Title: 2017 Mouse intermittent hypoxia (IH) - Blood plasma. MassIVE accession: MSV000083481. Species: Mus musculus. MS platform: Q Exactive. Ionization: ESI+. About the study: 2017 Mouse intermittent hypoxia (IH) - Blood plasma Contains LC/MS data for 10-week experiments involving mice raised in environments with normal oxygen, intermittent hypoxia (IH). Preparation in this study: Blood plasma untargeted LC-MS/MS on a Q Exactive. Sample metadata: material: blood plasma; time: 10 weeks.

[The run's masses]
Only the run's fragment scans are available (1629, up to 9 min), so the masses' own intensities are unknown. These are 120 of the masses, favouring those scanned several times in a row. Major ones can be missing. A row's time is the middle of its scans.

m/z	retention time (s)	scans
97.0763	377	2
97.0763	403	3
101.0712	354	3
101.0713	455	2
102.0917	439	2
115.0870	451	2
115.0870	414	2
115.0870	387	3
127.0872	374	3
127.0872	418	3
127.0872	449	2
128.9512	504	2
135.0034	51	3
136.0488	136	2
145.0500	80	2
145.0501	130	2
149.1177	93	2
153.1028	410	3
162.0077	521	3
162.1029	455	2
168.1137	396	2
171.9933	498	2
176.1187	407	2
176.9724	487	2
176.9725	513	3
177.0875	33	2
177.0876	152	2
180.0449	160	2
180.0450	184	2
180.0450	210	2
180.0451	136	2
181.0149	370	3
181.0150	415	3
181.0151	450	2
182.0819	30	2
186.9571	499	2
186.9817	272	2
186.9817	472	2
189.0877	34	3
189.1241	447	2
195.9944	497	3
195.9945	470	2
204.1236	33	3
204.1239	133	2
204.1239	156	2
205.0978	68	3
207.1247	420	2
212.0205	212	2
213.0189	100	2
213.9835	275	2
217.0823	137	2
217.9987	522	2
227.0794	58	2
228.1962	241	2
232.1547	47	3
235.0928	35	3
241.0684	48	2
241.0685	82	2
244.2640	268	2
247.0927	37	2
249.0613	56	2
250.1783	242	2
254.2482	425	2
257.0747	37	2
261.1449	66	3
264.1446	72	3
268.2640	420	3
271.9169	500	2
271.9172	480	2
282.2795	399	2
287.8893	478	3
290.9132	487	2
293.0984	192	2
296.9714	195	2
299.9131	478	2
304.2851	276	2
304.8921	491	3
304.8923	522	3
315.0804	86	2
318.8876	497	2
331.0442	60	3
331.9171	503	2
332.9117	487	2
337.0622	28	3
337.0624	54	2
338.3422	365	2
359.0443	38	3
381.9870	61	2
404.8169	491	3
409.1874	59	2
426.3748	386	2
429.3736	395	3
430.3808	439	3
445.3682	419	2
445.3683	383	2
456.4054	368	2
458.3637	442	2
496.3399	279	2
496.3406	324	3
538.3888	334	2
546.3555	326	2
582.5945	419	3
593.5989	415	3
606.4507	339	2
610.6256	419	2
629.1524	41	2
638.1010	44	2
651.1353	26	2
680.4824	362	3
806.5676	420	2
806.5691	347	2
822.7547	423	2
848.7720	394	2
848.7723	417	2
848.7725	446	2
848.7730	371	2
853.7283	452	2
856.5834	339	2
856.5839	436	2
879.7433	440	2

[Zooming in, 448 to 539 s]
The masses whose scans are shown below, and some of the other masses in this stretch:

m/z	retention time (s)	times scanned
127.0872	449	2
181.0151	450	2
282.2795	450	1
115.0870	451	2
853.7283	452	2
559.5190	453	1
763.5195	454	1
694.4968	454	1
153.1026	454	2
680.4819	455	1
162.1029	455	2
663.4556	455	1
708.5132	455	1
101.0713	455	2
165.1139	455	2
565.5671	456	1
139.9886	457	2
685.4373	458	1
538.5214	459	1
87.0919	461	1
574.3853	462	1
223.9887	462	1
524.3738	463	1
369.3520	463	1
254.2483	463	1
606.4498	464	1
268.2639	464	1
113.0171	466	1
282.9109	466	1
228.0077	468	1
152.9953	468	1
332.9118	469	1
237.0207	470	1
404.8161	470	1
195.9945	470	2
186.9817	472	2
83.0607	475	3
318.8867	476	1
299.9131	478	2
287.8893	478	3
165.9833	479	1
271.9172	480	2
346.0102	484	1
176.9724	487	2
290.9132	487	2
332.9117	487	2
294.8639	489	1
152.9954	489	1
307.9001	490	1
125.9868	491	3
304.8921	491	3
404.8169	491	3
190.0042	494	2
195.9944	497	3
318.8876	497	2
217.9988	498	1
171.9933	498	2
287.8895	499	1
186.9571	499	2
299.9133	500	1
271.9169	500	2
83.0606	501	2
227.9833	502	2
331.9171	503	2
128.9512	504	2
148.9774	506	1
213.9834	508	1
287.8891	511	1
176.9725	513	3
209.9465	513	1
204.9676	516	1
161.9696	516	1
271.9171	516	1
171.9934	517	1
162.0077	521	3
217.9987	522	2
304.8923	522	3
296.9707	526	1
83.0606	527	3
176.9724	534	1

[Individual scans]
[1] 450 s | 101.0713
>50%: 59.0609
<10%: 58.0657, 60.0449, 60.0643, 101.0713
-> Ion C4H9N2O+, likely [M+H]+ of C4H8N2O; structure open. Confidence 0.82. Likely class: Carboxylic acids and derivatives.
Ranked candidates for C4H8N2O [M+H]+: N-(1-aminoethylidene)acetamide, CC(=O)N=C(C)N (20%); N-(methyliminomethyl)acetamide, CN=CNC(C)=O (5%); none of these (75%)
Peak formulas, by exact mass: 101.0713 precursor; 60.0449 C2H6NO+ (loss of C2H3N); 59.0609 C2H7N2+ (loss of C2H2O); 58.0657 C3H8N+ (loss of HNCO)

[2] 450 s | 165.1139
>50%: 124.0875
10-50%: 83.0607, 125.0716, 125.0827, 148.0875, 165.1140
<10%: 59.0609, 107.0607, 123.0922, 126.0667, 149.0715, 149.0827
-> The ion is C8H13N4+. Confidence 1.00.
Peak formulas, by exact mass: 165.1140 precursor; 149.0827 C7H9N4+ (loss of CH4); 148.0875 C8H10N3+ (loss of NH3); 125.0827 C5H9N4+ (loss of C3H4); 124.0875 C6H10N3+ (loss of C2H3N); 123.0922 C7H11N2+ (loss of CH2N2); 107.0607 C6H7N2+ (loss of C2H6N2); 83.0607 C4H7N2+ (loss of C4H6N2); 59.0609 C2H7N2+

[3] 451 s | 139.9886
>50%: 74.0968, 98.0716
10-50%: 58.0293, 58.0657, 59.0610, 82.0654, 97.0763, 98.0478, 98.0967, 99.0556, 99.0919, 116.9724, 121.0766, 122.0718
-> Unknown.

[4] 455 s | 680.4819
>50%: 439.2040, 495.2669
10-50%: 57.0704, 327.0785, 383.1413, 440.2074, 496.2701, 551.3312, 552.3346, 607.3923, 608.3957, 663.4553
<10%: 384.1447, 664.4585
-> Tentatively Tris(2,4-di-tert-butylphenyl)phosphate, CC(C)(C)c1ccc(OP(=O)(Oc2ccc(C(C)(C)C)cc2C(C)(C)C)Oc2ccc(C(C)(C)C)cc2C(C)(C)C)c(C(C)(C)C)c1 (C42H63O4P, [M+NH4]+). Confidence 0.65. Likely class: Organic phosphoric acids and derivatives.
Ranked candidates for C42H63O4P [M+NH4]+: Tris(2,4-di-tert-butylphenyl)phosphate, CC(C)(C)c1ccc(OP(=O)(Oc2ccc(C(C)(C)C)cc2C(C)(C)C)Oc2ccc(C(C)(C)C)cc2C(C)(C)C)c(C(C)(C)C)c1 (65%); none of these (35%)
Peak formulas, by exact mass: 663.4553 C42H64O4P+ (loss of NH3); 607.3923 C38H56O4P+ (loss of C4H11N); 551.3312 C34H48O4P+; 495.2669 C30H40O4P+; 439.2040 C26H32O4P+; 383.1413 C22H24O4P+; 327.0785 C18H16O4P+; 57.0704 C4H9+

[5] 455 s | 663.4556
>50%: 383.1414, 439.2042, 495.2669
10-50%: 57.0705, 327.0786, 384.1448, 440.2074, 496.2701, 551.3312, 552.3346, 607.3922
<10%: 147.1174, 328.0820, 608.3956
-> Elutes with scan 4, and the two masses fit one molecule, C42H63O4P, as [M+NH4]+ there and [M+H]+ here. Level 2: Tris(2,4-di-tert-butylphenyl)phosphate | C42H63O4P | [M+H]+ | CC(C)(C)c1ccc(OP(=O)(Oc2ccc(C(C)(C)C)cc2C(C)(C)C)Oc2ccc(C(C)(C)C)cc2C(C)(C)C)c(C(C)(C)C)c1. Compound class: Organic acids and derivatives > Organic phosphoric acids and derivatives.
Peak formulas, by exact mass: 607.3922 C38H56O4P+ (loss of C4H8); 551.3312 C34H48O4P+; 495.2669 C30H40O4P+; 439.2042 C26H32O4P+; 383.1414 C22H24O4P+; 327.0786 C18H16O4P+

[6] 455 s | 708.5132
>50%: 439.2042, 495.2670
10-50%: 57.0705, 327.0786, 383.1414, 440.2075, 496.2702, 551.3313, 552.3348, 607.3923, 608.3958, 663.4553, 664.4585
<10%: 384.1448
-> Precursor loses C2H7N to 663.4553. Fragments with one fitting formula: 57.0705 C4H9+.

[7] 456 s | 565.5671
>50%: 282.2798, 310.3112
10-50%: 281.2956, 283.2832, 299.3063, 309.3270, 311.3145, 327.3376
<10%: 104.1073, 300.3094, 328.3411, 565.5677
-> Likely N-[2-(hexadecanoylamino)ethyl]octadecanamide, CCCCCCCCCCCCCCCCCC(=O)NCCNC(=O)CCCCCCCCCCCCCCC or a close isomer (C36H72N2O2, [M+H]+). Confidence 0.73. Likely class: Fatty Acyls.
Peak formulas, by exact mass: 565.5677 precursor; 327.3376 C20H43N2O+; 310.3112 C20H40NO+; 309.3270 C20H41N2+; 299.3063 C18H39N2O+; 282.2798 C18H36NO+; 281.2956 C18H37N2+

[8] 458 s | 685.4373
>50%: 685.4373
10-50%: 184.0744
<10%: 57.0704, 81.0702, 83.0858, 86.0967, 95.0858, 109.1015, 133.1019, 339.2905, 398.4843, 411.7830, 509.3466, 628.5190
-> Appears at about the same time as scan 5, and together they fit one molecule, C42H63O4P, as [M+H]+ there and [M+Na]+ here. Without that clue: Fragments with one fitting formula: 133.1019 C10H13+, 109.1015 C8H13+, 95.0858 C7H11+, 86.0967 C5H12N+, 83.0858 C6H11+, 81.0702 C6H9+, 57.0704 C4H9+.

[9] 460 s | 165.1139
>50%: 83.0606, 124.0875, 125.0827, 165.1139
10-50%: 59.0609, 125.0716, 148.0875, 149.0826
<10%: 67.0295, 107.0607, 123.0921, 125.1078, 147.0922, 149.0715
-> The ion is C8H13N4+. Confidence 1.00.
Peak formulas, by exact mass: 165.1139 precursor; 149.0826 C7H9N4+ (loss of CH4); 148.0875 C8H10N3+ (loss of NH3); 125.1078 C7H13N2+ (loss of CN2); 125.0827 C5H9N4+ (loss of C3H4); 124.0875 C6H10N3+ (loss of C2H3N); 123.0921 C7H11N2+ (loss of CH2N2); 107.0607 C6H7N2+ (loss of C2H6N2); 83.0606 C4H7N2+ (loss of C4H6N2); 67.0295 C3H3N2+ (loss of C5H10N2); 59.0609 C2H7N2+

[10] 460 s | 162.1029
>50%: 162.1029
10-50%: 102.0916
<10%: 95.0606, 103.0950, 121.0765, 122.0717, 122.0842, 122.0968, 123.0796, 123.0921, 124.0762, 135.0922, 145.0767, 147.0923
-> The ion is C9H12N3+.

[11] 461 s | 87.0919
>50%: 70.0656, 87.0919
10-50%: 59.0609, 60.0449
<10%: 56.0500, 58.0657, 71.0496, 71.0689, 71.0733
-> Ion C4H11N2+, likely [M+H]+ of C4H10N2; structure open. Confidence 0.88.
Ranked candidates for C4H10N2 [M+H]+: Piperazine, C1CNCCN1 (23%); 2-methylazetidin-2-amine, CC1(N)CCN1 (5%); pyrrolidin-3-amine, NC1CCNC1 (4%); none of these (68%)
Peak formulas, by exact mass: 87.0919 precursor; 70.0656 C4H8N+ (loss of NH3); 59.0609 C2H7N2+ (loss of C2H4); 58.0657 C3H8N+ (loss of CH3N)

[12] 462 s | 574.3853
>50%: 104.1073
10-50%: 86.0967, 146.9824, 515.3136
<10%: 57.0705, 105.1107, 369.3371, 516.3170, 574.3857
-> Ion C28H58NNaO7P+, likely [M+Na]+ of C28H58NO7P; structure open. Confidence 1.00. Likely class: Glycerophospholipids.
Peak formulas, by exact mass: 574.3857 precursor; 515.3136 C25H49NaO7P+ (loss of C3H9N); 369.3371 C23H45O3+; 146.9824 C2H5NaO4P+; 104.1073 C5H14NO+; 86.0967 C5H12N+

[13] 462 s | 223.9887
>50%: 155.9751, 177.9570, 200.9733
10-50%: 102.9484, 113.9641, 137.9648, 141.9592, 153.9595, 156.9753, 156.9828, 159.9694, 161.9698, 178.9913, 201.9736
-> Reads as inorganic or metal-containing ion. Confidence 0.80.

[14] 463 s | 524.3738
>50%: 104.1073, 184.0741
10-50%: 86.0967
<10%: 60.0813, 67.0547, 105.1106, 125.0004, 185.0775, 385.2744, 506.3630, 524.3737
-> Lipid: LPC 18:0 (C26H54NO7P, [M+H]+).
Peak formulas, by exact mass: 524.3737 precursor; 385.2744 C18H42O6P+; 184.0741 C5H15NO4P+; 125.0004 C2H6O4P+; 104.1073 C5H14NO+; 86.0967 C5H12N+; 60.0813 C3H10N+

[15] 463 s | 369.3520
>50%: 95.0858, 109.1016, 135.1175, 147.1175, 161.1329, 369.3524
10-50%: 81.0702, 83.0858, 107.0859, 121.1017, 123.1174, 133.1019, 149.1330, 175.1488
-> The ion is C27H45+. Confidence 1.00. Likely class: Steroids and steroid derivatives.
Peak formulas, by exact mass: 369.3524 precursor; 175.1488 C13H19+; 161.1329 C12H17+; 149.1330 C11H17+; 147.1175 C11H15+; 135.1175 C10H15+; 133.1019 C10H13+; 123.1174 C9H15+; 121.1017 C9H13+; 109.1016 C8H13+; 107.0859 C8H11+; 95.0858 C7H11+; 83.0858 C6H11+; 81.0702 C6H9+

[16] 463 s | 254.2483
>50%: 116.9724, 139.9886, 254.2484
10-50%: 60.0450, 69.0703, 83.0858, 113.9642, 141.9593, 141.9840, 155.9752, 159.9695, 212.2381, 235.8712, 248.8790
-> Tentative composition C16H32NO+. Much of the strong signal is not assigned to this ion.

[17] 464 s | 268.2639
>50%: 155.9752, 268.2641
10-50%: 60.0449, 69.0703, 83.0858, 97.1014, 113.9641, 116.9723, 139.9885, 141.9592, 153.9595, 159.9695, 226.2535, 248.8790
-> Tentative composition C17H34NO+. This scan alone may not settle the call. Much of the strong signal is not assigned to this ion.

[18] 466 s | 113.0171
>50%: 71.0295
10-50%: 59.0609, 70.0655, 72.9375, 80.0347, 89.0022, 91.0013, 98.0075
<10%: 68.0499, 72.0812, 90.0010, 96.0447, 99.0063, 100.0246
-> No annotation.

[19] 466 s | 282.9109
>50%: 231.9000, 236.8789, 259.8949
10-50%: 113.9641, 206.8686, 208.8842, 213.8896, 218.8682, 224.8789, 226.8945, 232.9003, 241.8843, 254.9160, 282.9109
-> Reads as inorganic or metal-containing ion. Confidence 0.80.

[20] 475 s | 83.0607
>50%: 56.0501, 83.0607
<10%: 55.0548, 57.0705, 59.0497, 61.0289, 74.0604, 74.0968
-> Ion C4H7N2+, likely [M+H]+ of C4H6N2; structure open. Confidence 0.94.
Ranked candidates for C4H6N2 [M+H]+: Fomepizole, Cc1cn[nH]c1 (29%); 4-methylimidazole, Cc1cnc[nH]1 (6%); none of these (65%)
Peak formulas, by exact mass: 83.0607 precursor; 56.0501 C3H6N+ (loss of HCN)

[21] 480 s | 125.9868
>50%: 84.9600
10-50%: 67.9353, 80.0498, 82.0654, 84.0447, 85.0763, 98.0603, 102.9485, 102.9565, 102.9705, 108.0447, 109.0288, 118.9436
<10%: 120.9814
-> No annotation.

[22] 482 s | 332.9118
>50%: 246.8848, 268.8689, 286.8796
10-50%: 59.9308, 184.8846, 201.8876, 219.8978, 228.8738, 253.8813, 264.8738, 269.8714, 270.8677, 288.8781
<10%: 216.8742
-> Reads as inorganic or metal-containing ion. Confidence 0.80.

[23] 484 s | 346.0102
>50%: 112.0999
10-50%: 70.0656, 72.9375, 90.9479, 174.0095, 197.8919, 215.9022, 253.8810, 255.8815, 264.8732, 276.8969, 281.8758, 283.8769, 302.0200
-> Reads as inorganic or metal-containing ion. Confidence 0.80.

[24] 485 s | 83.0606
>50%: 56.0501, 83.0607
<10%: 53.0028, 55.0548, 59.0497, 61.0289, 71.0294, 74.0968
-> Ion C4H7N2+, likely [M+H]+ of C4H6N2; structure open. Confidence 0.96.
Ranked candidates for C4H6N2 [M+H]+: Fomepizole, Cc1cn[nH]c1 (29%); 4-methylimidazole, Cc1cnc[nH]1 (6%); none of these (65%)
Peak formulas, by exact mass: 83.0607 precursor; 56.0501 C3H6N+ (loss of HCN)

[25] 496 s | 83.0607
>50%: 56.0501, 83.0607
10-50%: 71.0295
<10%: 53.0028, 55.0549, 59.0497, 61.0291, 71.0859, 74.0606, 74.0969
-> Ion C4H7N2+, likely [M+H]+ of C4H6N2; structure open. Confidence 0.97.
Ranked candidates for C4H6N2 [M+H]+: Fomepizole, Cc1cn[nH]c1 (30%); 4-methylimidazole, Cc1cnc[nH]1 (6%); none of these (64%)
Peak formulas, by exact mass: 83.0607 precursor; 56.0501 C3H6N+ (loss of HCN)

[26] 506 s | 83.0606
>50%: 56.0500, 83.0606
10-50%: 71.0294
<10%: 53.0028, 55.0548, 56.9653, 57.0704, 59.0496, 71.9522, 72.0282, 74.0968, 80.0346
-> Ion C4H7N2+, likely [M+H]+ of C4H6N2; structure open. Confidence 0.96.
Ranked candidates for C4H6N2 [M+H]+: Fomepizole, Cc1cn[nH]c1 (29%); 4-methylimidazole, Cc1cnc[nH]1 (6%); none of these (65%)
Peak formulas, by exact mass: 83.0606 precursor; 56.0500 C3H6N+ (loss of HCN)

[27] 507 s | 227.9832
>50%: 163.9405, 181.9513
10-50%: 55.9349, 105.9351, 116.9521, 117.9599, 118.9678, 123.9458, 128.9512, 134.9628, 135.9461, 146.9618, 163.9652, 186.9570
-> Reads as inorganic or metal-containing ion. Confidence 0.80.

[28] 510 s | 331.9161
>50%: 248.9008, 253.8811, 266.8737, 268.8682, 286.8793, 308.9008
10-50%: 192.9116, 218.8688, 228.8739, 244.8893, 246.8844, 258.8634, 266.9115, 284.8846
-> Reads as inorganic or metal-containing ion. Confidence 0.80.

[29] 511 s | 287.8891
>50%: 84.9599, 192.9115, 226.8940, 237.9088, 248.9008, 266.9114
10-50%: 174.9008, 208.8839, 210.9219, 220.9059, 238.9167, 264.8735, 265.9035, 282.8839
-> Reads as inorganic or metal-containing ion. Confidence 0.80.

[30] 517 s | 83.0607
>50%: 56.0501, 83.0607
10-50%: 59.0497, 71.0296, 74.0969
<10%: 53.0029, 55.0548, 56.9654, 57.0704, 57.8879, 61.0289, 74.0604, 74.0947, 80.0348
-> Ion C4H7N2+, likely [M+H]+ of C4H6N2; structure open. Confidence 0.95.
Ranked candidates for C4H6N2 [M+H]+: Fomepizole, Cc1cn[nH]c1 (29%); 4-methylimidazole, Cc1cnc[nH]1 (6%); none of these (65%)
Peak formulas, by exact mass: 83.0607 precursor; 56.0501 C3H6N+ (loss of HCN)

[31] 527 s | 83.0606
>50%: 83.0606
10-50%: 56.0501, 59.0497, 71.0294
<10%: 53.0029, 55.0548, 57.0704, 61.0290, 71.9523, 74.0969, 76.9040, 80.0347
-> Ion C4H7N2+, likely [M+H]+ of C4H6N2; structure open. Confidence 0.95.
Ranked candidates for C4H6N2 [M+H]+: Fomepizole, Cc1cn[nH]c1 (29%); 4-methylimidazole, Cc1cnc[nH]1 (6%); none of these (65%)
Peak formulas, by exact mass: 83.0606 precursor; 56.0501 C3H6N+ (loss of HCN)

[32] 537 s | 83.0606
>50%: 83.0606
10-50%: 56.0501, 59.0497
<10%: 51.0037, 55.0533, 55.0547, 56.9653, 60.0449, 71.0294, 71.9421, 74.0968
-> Ion C4H7N2+, likely [M+H]+ of C4H6N2; structure open. Confidence 0.94.
Ranked candidates for C4H6N2 [M+H]+: Fomepizole, Cc1cn[nH]c1 (29%); 4-methylimidazole, Cc1cnc[nH]1 (6%); none of these (65%)
Peak formulas, by exact mass: 83.0606 precursor; 56.0501 C3H6N+ (loss of HCN)

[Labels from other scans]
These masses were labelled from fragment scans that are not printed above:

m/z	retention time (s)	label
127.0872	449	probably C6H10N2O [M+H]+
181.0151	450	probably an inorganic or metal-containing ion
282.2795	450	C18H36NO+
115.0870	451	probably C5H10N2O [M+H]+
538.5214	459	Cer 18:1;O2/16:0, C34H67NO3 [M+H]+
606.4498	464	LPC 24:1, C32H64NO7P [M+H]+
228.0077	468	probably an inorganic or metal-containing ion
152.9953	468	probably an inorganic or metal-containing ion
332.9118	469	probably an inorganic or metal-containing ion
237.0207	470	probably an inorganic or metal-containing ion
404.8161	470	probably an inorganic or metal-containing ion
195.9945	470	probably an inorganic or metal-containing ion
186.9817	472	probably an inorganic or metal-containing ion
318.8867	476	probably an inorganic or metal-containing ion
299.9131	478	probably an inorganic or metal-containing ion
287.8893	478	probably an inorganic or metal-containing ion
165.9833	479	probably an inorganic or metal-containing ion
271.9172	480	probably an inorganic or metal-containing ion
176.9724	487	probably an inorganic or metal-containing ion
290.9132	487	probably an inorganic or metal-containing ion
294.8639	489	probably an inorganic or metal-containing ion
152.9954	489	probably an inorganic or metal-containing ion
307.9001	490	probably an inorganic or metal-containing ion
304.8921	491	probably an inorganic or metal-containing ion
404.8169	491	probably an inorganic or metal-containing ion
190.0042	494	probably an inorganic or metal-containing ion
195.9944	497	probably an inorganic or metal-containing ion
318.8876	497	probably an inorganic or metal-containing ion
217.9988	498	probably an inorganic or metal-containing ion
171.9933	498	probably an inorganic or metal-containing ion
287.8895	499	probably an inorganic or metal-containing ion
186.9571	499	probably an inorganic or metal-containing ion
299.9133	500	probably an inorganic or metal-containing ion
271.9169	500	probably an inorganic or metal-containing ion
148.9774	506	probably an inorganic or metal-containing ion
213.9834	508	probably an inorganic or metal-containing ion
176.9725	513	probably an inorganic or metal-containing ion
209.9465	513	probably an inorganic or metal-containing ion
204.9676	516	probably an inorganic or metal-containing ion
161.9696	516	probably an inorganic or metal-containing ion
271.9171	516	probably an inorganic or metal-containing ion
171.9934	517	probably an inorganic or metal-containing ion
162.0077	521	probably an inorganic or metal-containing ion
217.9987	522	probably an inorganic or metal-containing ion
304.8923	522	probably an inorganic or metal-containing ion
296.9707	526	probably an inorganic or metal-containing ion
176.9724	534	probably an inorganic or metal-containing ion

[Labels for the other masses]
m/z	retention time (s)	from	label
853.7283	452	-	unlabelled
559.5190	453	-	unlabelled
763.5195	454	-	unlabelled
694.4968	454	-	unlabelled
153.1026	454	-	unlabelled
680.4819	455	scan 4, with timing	probably [M+NH4]+ of the molecule that gives 663.4556 (putatively Tris(2,4-di-tert-butylphenyl)phosphate), usually a lab contaminant
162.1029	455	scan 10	probably C9H12N3+
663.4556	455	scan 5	putatively Tris(2,4-di-tert-butylphenyl)phosphate, C42H63O4P [M+H]+, usually a lab contaminant
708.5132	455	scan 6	unlabelled
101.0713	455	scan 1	probably C4H8N2O [M+H]+
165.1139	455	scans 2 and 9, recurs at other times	C8H13N4+ (perhaps background, or a peak's tail)
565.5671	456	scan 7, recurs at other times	likely N-[2-(hexadecanoylamino)ethyl]octadecanamide or an isomer, C36H72N2O2 [M+H]+, usually a lab contaminant (perhaps background, or a peak's tail)
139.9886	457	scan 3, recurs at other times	unlabelled (perhaps background, or a peak's tail)
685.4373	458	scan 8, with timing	probably [M+Na]+ of the molecule that gives 663.4556 (putatively Tris(2,4-di-tert-butylphenyl)phosphate), usually a lab contaminant
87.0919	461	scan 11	probably C4H10N2 [M+H]+
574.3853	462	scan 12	probably C28H58NO7P [M+Na]+
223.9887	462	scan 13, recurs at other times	probably an inorganic or metal-containing ion (perhaps background, or a peak's tail)
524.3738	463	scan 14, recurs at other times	LPC 18:0, C26H54NO7P [M+H]+ (perhaps background, or a peak's tail)
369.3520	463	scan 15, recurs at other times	C27H45+ (perhaps background, or a peak's tail)
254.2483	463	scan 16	tentatively C16H32NO+ (the spectrum may be mixed)
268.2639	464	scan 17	tentatively C17H34NO+ (the spectrum may be mixed)
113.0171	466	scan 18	unlabelled
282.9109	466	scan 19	probably an inorganic or metal-containing ion
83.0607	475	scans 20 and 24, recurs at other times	probably C4H6N2 [M+H]+ (perhaps background, or a peak's tail)
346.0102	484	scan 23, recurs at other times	probably an inorganic or metal-containing ion (perhaps background, or a peak's tail)
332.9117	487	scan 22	probably an inorganic or metal-containing ion
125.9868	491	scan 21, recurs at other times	unlabelled (perhaps background, or a peak's tail)
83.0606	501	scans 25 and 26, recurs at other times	probably C4H6N2 [M+H]+ (perhaps background, or a peak's tail)
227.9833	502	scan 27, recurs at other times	probably an inorganic or metal-containing ion (perhaps background, or a peak's tail)
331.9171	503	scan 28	probably an inorganic or metal-containing ion
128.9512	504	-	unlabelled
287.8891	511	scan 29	probably an inorganic or metal-containing ion
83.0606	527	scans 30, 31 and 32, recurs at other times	probably C4H6N2 [M+H]+ (perhaps background, or a peak's tail)

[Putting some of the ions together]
- At 455 s, 3 masses probably come from one molecule, putatively Tris(2,4-di-tert-butylphenyl)phosphate (C42H63O4P), usually a lab contaminant: 663.4556 [M+H]+, 685.4373 [M+Na]+ and 680.4819 [M+NH4]+.